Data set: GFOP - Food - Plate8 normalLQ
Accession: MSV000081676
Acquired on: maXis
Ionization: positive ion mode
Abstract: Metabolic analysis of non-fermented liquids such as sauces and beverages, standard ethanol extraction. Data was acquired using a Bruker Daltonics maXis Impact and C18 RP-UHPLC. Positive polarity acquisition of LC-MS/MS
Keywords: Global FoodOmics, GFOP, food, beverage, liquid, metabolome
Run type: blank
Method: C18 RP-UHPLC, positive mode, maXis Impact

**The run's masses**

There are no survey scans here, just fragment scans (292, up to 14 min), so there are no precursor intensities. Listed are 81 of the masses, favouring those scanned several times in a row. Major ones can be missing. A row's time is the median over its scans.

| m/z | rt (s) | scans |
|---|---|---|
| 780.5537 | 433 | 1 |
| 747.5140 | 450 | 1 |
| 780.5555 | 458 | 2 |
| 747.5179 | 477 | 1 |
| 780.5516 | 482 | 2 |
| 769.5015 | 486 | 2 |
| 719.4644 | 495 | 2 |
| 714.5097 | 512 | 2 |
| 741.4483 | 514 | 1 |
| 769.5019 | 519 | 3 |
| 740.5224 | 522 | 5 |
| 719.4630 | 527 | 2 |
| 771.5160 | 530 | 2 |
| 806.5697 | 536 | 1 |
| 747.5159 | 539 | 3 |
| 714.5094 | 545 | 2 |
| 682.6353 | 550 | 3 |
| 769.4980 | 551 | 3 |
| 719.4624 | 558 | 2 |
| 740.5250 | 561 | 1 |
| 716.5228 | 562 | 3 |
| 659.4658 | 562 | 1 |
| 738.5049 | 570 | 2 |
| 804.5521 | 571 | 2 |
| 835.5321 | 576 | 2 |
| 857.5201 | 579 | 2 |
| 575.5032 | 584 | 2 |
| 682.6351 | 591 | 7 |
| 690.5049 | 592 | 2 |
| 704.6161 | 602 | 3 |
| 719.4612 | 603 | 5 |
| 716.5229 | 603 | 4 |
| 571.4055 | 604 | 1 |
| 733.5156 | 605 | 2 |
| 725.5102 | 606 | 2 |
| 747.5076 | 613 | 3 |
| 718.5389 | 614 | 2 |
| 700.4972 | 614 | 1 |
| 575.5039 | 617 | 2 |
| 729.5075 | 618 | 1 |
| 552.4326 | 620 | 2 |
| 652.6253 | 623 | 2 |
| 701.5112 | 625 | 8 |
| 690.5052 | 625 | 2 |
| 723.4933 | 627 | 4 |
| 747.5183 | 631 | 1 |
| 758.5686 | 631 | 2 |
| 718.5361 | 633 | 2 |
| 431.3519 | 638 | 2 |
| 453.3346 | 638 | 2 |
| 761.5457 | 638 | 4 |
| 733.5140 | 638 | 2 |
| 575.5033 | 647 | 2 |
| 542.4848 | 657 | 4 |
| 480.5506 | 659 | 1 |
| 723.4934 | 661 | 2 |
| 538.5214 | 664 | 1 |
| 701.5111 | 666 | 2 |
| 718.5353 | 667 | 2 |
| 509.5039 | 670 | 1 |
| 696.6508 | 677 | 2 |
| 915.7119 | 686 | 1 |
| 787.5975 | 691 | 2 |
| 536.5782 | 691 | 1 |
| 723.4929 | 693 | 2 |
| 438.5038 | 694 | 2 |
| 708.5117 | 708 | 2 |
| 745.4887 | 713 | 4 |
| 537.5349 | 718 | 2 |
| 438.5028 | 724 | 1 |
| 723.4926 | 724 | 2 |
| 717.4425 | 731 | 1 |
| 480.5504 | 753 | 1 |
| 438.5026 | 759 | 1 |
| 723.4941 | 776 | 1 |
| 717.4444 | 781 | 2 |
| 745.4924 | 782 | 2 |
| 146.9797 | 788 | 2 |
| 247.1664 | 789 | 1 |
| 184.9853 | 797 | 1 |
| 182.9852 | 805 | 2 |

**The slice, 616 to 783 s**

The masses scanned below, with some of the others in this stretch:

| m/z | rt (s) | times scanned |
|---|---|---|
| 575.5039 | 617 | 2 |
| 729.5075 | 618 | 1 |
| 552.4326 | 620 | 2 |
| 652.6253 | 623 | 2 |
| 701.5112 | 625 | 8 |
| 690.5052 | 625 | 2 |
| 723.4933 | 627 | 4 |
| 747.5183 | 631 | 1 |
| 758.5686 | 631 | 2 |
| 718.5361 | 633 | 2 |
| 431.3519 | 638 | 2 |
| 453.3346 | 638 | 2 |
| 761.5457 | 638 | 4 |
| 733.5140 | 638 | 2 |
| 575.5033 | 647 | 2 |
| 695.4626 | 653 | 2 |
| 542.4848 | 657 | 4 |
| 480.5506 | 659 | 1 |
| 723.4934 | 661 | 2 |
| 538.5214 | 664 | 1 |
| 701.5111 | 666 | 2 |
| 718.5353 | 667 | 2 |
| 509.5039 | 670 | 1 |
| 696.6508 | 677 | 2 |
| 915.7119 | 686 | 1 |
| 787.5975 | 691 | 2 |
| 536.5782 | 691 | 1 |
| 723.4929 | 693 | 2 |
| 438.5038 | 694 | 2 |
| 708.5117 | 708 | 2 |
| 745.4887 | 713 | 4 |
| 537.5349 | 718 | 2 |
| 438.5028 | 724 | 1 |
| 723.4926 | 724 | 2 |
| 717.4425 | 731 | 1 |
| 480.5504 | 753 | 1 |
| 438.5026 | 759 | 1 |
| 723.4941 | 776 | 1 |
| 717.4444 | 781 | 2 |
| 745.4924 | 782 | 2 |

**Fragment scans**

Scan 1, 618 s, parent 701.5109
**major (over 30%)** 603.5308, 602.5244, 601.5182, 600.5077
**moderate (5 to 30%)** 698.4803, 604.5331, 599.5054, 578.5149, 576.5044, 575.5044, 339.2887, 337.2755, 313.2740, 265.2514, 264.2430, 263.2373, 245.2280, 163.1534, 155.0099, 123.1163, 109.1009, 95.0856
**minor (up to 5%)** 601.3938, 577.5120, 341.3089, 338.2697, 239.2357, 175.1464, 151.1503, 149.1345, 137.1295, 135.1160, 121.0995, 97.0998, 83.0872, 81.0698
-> Mass differences fit H3PO4 to 603.5308. [M+H]+ of C39H73O8P; a weak lead is 1-palmitoyl-2-linoleoyl-glycero-3-phosphoethanol, CCCCCC=CCC=CCCCCCCCC(=O)OC(COC(=O)CCCCCCCCCCCCCCC)COP(=O)(O)OCC or something close to it. Estimated probability 0.61. Class: Glycerophospholipids.

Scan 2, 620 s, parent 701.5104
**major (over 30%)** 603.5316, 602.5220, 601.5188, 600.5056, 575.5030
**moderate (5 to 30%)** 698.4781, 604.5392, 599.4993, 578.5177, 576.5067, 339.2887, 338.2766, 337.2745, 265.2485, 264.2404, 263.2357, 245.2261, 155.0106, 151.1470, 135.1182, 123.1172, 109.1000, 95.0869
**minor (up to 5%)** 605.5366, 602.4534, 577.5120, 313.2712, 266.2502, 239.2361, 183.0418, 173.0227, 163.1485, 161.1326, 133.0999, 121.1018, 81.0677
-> Mass differences fit H3PO4 to 603.5316. [M+H]+ of C39H73O8P; a weak lead is 1-palmitoyl-2-linoleoyl-glycero-3-phosphoethanol, CCCCCC=CCC=CCCCCCCCC(=O)OC(COC(=O)CCCCCCCCCCCCCCC)COP(=O)(O)OCC or something close to it. Estimated probability 0.61. Class: Glycerophospholipids.

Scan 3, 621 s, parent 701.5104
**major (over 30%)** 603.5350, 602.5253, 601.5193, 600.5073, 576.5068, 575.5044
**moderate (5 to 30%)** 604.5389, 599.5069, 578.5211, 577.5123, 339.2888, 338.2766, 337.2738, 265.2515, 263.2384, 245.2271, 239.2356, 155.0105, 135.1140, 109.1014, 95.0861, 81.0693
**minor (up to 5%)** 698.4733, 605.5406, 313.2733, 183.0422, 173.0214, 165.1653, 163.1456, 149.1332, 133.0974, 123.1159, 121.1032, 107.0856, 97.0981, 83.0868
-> [M+H]+ of C39H73O8P; a weak lead is 1-palmitoyl-2-linoleoyl-glycero-3-phosphoethanol, CCCCCC=CCC=CCCCCCCCC(=O)OC(COC(=O)CCCCCCCCCCCCCCC)COP(=O)(O)OCC or something close to it. Estimated probability 0.62. Class: Glycerophospholipids.

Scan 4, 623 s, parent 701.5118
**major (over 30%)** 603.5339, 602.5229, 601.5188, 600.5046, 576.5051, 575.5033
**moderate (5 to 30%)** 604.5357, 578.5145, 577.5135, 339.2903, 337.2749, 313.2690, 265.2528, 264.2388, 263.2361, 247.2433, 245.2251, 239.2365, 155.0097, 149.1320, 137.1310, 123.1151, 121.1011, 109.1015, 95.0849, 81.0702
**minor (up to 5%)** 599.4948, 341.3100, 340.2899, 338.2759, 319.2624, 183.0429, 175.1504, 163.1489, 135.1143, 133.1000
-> Mass differences fit H3PO4 to 603.5339. [M+H]+ of C39H73O8P; a weak lead is 1-palmitoyl-2-linoleoyl-glycero-3-phosphoethanol, CCCCCC=CCC=CCCCCCCCC(=O)OC(COC(=O)CCCCCCCCCCCCCCC)COP(=O)(O)OCC or something close to it. Estimated probability 0.62. Class: Glycerophospholipids.

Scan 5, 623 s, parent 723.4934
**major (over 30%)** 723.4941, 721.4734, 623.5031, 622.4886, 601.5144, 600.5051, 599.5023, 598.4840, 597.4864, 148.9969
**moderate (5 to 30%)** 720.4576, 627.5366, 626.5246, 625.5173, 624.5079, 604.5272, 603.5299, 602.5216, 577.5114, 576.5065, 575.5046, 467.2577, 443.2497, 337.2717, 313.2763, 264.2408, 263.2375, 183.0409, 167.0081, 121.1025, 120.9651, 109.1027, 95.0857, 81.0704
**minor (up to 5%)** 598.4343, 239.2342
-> Appears at about the same time as scan 1, and the two masses fit one molecule, C39H73O8P, as [M+H]+ there and [M+Na]+ here. The ion is then C39H73NaO8P+.
Candidates for C39H73O8P [M+Na]+, with the chance of each: 1-palmitoyl-2-linoleoyl-glycero-3-phosphoethanol, CCCCCC=CCC=CCCCCCCCC(=O)OC(COC(=O)CCCCCCCCCCCCCCC)COP(=O)(O)OCC (23%) | CCCCCC=CCC=CCCCCCCCC(=O)OCC(COP(=O)(O)OCC)OC(=O)CCCCCCCCCCCCCCC (11%) | CCCCCC=CCC=CCCCCCCCC(=O)OC(COC(=O)C(C)CCCCCCCCCCCCC)COP(=O)(O)OCC (8%) | CCCCC=CCC=CCCCCCCCC(=O)OC(COC(=O)CCCCCCCCCCCCCCCC)COP(=O)(O)OCC (4%) | CCCCCCC=CCC=CCCCCCCCC(=O)OC(COC(=O)CCCCCCCCCCCCCC)COP(=O)(O)OCC (3%) | not listed (51%)

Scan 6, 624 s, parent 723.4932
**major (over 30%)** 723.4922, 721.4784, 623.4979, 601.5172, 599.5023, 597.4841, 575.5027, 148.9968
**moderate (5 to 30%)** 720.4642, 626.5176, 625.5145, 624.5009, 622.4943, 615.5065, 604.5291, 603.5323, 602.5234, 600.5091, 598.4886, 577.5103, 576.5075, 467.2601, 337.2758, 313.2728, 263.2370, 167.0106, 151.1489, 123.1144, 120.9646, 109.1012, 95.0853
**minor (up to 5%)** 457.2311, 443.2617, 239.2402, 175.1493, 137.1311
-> Comes out with scan 1, and together they fit one molecule, C39H73O8P, as [M+H]+ there and [M+Na]+ here. So this ion is probably C39H73NaO8P+.
Candidates for C39H73O8P [M+Na]+, with the chance of each: 1-palmitoyl-2-linoleoyl-glycero-3-phosphoethanol, CCCCCC=CCC=CCCCCCCCC(=O)OC(COC(=O)CCCCCCCCCCCCCCC)COP(=O)(O)OCC (19%) | CCCCCC=CCC=CCCCCCCCC(=O)OCC(COP(=O)(O)OCC)OC(=O)CCCCCCCCCCCCCCC (9%) | CCCCCC=CCC=CCCCCCCCC(=O)OC(COC(=O)C(C)CCCCCCCCCCCCC)COP(=O)(O)OCC (6%) | CCCCC=CCC=CCCCCCCCC(=O)OC(COC(=O)CCCCCCCCCCCCCCCC)COP(=O)(O)OCC (3%) | CCCCCCC=CCC=CCCCCCCCC(=O)OC(COC(=O)CCCCCCCCCCCCCC)COP(=O)(O)OCC (3%) | not listed (60%)

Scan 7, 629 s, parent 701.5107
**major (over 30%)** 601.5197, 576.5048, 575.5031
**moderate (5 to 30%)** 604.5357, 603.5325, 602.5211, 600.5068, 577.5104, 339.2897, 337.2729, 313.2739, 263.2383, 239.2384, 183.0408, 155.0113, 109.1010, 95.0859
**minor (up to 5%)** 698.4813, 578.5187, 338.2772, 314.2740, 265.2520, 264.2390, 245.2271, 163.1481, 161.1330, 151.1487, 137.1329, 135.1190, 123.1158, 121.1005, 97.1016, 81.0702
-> Mass differences fit H3PO4 to 603.5325. [M+H]+ of C39H73O8P; a weak lead is 1-palmitoyl-2-linoleoyl-glycero-3-phosphoethanol, CCCCCC=CCC=CCCCCCCCC(=O)OC(COC(=O)CCCCCCCCCCCCCCC)COP(=O)(O)OCC or something close to it. Estimated probability 0.64. Class: Glycerophospholipids.

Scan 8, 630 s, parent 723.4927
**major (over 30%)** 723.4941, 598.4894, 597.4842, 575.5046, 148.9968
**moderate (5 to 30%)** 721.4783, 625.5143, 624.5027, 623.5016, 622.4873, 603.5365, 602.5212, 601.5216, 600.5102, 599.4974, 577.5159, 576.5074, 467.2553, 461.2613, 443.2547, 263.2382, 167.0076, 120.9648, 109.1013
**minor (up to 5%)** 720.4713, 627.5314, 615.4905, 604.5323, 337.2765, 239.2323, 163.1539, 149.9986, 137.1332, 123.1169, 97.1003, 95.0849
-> This mass peaks at the same time as that of scan 1, and the two masses fit one molecule, C39H73O8P, as [M+H]+ there and [M+Na]+ here. Without that clue: Assigned ions: 625.5143 C39H70NaO4+, 599.4974 C37H68NaO4+, 461.2613 C21H43NaO7P+, 167.0076 C2H9NaO5P+, 148.9968 C2H7NaO4P+, 109.1013 C8H13+. [M+Na]+ of C39H73O8P; a weak lead is CCCCCC=CCC=CCCCCCCCC(=O)OCC(COP(=O)(O)OCC)OC(=O)CCCCCCCCCCCCCCC or something close to it. Estimated probability 0.52. Class: Glycerophospholipids.

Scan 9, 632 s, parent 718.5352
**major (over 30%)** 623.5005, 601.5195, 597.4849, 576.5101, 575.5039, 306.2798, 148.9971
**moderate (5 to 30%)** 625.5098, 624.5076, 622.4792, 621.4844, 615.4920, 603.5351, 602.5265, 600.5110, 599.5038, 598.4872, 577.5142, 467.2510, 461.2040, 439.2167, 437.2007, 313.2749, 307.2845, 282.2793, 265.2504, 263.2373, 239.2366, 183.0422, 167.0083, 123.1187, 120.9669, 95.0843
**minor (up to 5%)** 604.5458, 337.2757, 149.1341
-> Peaks explained: 623.5005 C34H72O7P+, 621.4844 C34H70O7P+, 597.4849 C32H70O7P+, 306.2798 C20H36NO+. Ion formula probably C39H77NO8P+. Estimated probability 0.51.

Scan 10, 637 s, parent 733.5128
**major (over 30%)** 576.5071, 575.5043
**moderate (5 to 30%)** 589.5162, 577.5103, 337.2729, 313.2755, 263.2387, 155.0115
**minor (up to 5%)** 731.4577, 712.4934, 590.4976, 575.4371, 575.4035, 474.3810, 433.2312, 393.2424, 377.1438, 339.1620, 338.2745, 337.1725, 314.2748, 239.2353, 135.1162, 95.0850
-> Ion formula probably C41H75NaO7P+. This ion alone may not settle the call. Estimated probability 0.67.

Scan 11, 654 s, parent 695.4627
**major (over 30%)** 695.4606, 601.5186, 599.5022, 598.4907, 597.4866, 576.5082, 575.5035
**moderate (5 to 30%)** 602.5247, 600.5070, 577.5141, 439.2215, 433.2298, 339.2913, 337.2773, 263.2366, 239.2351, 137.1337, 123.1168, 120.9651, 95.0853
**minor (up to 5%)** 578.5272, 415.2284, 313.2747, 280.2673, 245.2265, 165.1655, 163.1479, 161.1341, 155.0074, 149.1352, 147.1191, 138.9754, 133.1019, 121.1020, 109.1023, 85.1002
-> Mass differences fit H3PO4 to 597.4866. The ion is C37H69NaO8P+. Estimated probability 0.98. Class: Glycerophospholipids.

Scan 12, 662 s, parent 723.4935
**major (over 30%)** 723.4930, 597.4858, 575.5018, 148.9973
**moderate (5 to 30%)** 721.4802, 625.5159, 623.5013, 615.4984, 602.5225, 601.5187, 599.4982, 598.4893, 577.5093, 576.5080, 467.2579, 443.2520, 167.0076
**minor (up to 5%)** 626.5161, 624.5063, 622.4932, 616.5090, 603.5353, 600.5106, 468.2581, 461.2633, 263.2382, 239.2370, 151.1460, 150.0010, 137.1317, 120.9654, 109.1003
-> [M+Na]+ of C39H73O8P; a weak lead is CCCCCC=CCC=CCCCCCCCC(=O)OCC(COP(=O)(O)OCC)OC(=O)CCCCCCCCCCCCCCC or something close to it. Estimated probability 0.53. Class: Glycerophospholipids.

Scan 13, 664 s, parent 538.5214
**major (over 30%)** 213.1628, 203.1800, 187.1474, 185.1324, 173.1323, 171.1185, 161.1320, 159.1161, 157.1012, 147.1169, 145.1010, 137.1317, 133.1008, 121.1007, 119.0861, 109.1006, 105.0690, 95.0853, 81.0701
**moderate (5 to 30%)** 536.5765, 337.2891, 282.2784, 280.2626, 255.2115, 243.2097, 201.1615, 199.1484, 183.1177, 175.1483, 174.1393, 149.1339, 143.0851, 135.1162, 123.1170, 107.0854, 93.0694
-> Tentative formulas, best first: C34H68NO3+, score 0.67. The first would be C34H67NO3 as [M+H]+. If C34H68NO3+: fragment formulas: 147.1169 C11H15+, 145.1010 C11H13+.

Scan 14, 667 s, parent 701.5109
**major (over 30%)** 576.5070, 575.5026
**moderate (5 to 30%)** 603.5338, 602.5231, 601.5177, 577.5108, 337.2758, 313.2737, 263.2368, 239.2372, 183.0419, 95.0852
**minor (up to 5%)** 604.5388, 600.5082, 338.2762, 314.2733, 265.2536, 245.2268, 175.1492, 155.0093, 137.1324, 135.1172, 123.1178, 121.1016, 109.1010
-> Elutes with scan 12, and the two masses fit one molecule, C39H73O8P, as [M+Na]+ there and [M+H]+ here. The ion is then C39H74O8P+.

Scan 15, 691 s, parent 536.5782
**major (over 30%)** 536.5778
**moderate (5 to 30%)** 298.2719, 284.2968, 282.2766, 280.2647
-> The ion is C36H74NO+. A better scan would help confirm this.

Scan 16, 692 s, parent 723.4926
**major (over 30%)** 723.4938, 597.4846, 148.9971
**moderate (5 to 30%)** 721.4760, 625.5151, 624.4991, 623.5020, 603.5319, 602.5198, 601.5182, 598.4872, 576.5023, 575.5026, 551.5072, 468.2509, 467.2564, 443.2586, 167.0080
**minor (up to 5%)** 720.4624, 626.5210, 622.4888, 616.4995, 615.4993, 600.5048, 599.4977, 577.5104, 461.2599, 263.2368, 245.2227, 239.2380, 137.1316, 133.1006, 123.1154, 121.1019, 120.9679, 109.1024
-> Fragment formulas: 625.5151 C39H70NaO4+, 615.4993 C39H67O5+, 603.5319 C37H72NaO4+, 601.5182 C37H70NaO4+, 167.0080 C2H9NaO5P+, 148.9971 C2H7NaO4P+. [M+Na]+ of C39H73O8P; a weak lead is CCCCCC=CCC=CCCCCCCCC(=O)OCC(COP(=O)(O)OCC)OC(=O)CCCCCCCCCCCCCCC or something close to it. Estimated probability 0.52. Class: Glycerophospholipids.

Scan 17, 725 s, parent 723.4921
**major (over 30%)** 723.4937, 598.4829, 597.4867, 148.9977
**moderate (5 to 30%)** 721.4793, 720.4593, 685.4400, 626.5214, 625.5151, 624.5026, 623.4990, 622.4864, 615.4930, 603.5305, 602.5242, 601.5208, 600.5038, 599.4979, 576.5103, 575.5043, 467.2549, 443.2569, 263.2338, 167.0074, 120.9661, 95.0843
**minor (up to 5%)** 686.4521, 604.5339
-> Mass differences fit H3PO4 to 625.5151. [M+Na]+ of C39H73O8P; a weak lead is CCCCCC=CCC=CCCCCCCCC(=O)OCC(COP(=O)(O)OCC)OC(=O)CCCCCCCCCCCCCCC or something close to it. Estimated probability 0.52. Class: Glycerophospholipids.

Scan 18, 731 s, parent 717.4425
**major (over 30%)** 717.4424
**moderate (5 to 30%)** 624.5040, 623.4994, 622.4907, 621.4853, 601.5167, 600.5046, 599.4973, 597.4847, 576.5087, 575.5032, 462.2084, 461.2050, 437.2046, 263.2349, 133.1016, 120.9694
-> Ion formula probably C42H70BrO4+. Estimated probability 0.51.

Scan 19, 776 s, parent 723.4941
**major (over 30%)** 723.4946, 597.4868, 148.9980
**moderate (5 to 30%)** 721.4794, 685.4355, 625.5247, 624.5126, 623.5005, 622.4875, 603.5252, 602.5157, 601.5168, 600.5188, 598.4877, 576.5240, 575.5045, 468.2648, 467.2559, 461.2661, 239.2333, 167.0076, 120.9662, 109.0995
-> A weak lead: PA 36:2, C39H73O8P, [M+Na]+. Estimated probability 0.53.

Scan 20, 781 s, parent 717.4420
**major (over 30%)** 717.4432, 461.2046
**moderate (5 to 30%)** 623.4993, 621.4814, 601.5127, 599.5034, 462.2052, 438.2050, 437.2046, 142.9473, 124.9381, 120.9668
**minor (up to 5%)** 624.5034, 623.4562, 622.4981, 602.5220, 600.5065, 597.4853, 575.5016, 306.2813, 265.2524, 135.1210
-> Assigned product ions: 623.4993 C41H67O4+, 599.5034 C39H67O4+, 461.2046 C26H38BrO2+, 437.2046 C24H38BrO2+. Ion formula probably C42H70BrO4+. Estimated probability 0.51.

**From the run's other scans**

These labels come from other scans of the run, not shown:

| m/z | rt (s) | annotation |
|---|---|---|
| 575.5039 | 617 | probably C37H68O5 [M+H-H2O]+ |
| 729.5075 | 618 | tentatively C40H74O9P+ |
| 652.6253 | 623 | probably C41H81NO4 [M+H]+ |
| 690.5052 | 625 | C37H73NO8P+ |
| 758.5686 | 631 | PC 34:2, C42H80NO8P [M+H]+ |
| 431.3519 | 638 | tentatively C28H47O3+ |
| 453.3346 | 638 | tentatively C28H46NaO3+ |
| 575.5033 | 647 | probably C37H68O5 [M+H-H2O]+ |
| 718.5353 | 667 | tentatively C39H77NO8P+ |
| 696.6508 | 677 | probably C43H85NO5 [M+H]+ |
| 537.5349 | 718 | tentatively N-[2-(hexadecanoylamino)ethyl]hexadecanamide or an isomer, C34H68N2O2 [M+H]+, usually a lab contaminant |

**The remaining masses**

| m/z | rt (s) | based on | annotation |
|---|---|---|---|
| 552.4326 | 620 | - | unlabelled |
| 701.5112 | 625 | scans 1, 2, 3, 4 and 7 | tentatively 1-palmitoyl-2-linoleoyl-glycero-3-phosphoethanol or an isomer, C39H73O8P [M+H]+ |
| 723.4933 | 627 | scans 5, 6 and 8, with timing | tentatively CCCCCC=CCC=CCCCCCCCC(=O)OCC(COP(=O)(O)OCC)OC(=O)CCCCCCCCCCCCCCC or an isomer, C39H73O8P [M+Na]+, though it may just be [M+Na]+ of the molecule that gives 701.5112 (C39H73O8P) |
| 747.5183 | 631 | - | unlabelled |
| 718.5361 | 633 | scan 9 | tentatively C39H77NO8P+ |
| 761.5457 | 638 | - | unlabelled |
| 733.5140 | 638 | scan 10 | tentatively C41H75NaO7P+ |
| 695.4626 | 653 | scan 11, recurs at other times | C37H69NaO8P+ (perhaps background, or a peak's tail) |
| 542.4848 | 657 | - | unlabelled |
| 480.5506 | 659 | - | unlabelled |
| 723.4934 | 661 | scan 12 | tentatively CCCCCC=CCC=CCCCCCCCC(=O)OCC(COP(=O)(O)OCC)OC(=O)CCCCCCCCCCCCCCC or an isomer, C39H73O8P [M+Na]+ |
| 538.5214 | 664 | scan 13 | unlabelled |
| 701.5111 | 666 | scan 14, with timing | probably [M+H]+ of the molecule that gives 723.4934 (C39H73O8P) |
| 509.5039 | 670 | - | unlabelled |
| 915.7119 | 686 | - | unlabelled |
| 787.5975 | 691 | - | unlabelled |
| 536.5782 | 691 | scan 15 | probably C36H74NO+ |
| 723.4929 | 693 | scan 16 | tentatively CCCCCC=CCC=CCCCCCCCC(=O)OCC(COP(=O)(O)OCC)OC(=O)CCCCCCCCCCCCCCC or an isomer, C39H73O8P [M+Na]+ |
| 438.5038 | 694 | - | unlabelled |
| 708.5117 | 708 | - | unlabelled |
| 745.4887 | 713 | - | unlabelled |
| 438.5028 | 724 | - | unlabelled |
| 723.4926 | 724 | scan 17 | tentatively CCCCCC=CCC=CCCCCCCCC(=O)OCC(COP(=O)(O)OCC)OC(=O)CCCCCCCCCCCCCCC or an isomer, C39H73O8P [M+Na]+ |
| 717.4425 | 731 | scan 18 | tentatively C42H70BrO4+ |
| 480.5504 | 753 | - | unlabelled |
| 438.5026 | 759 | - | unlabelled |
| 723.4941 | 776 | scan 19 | tentatively PA 36:2, C39H73O8P [M+Na]+ |
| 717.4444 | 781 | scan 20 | tentatively C42H70BrO4+ |
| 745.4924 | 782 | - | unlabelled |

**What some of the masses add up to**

- At 661 s, 2 masses probably come from one molecule, tentatively CCCCCC=CCC=CCCCCCCCC(=O)OCC(COP(=O)(O)OCC)OC(=O)CCCCCCCCCCCCCCC or an isomer (C39H73O8P): 723.4934 [M+Na]+ and 701.5111 [M+H]+.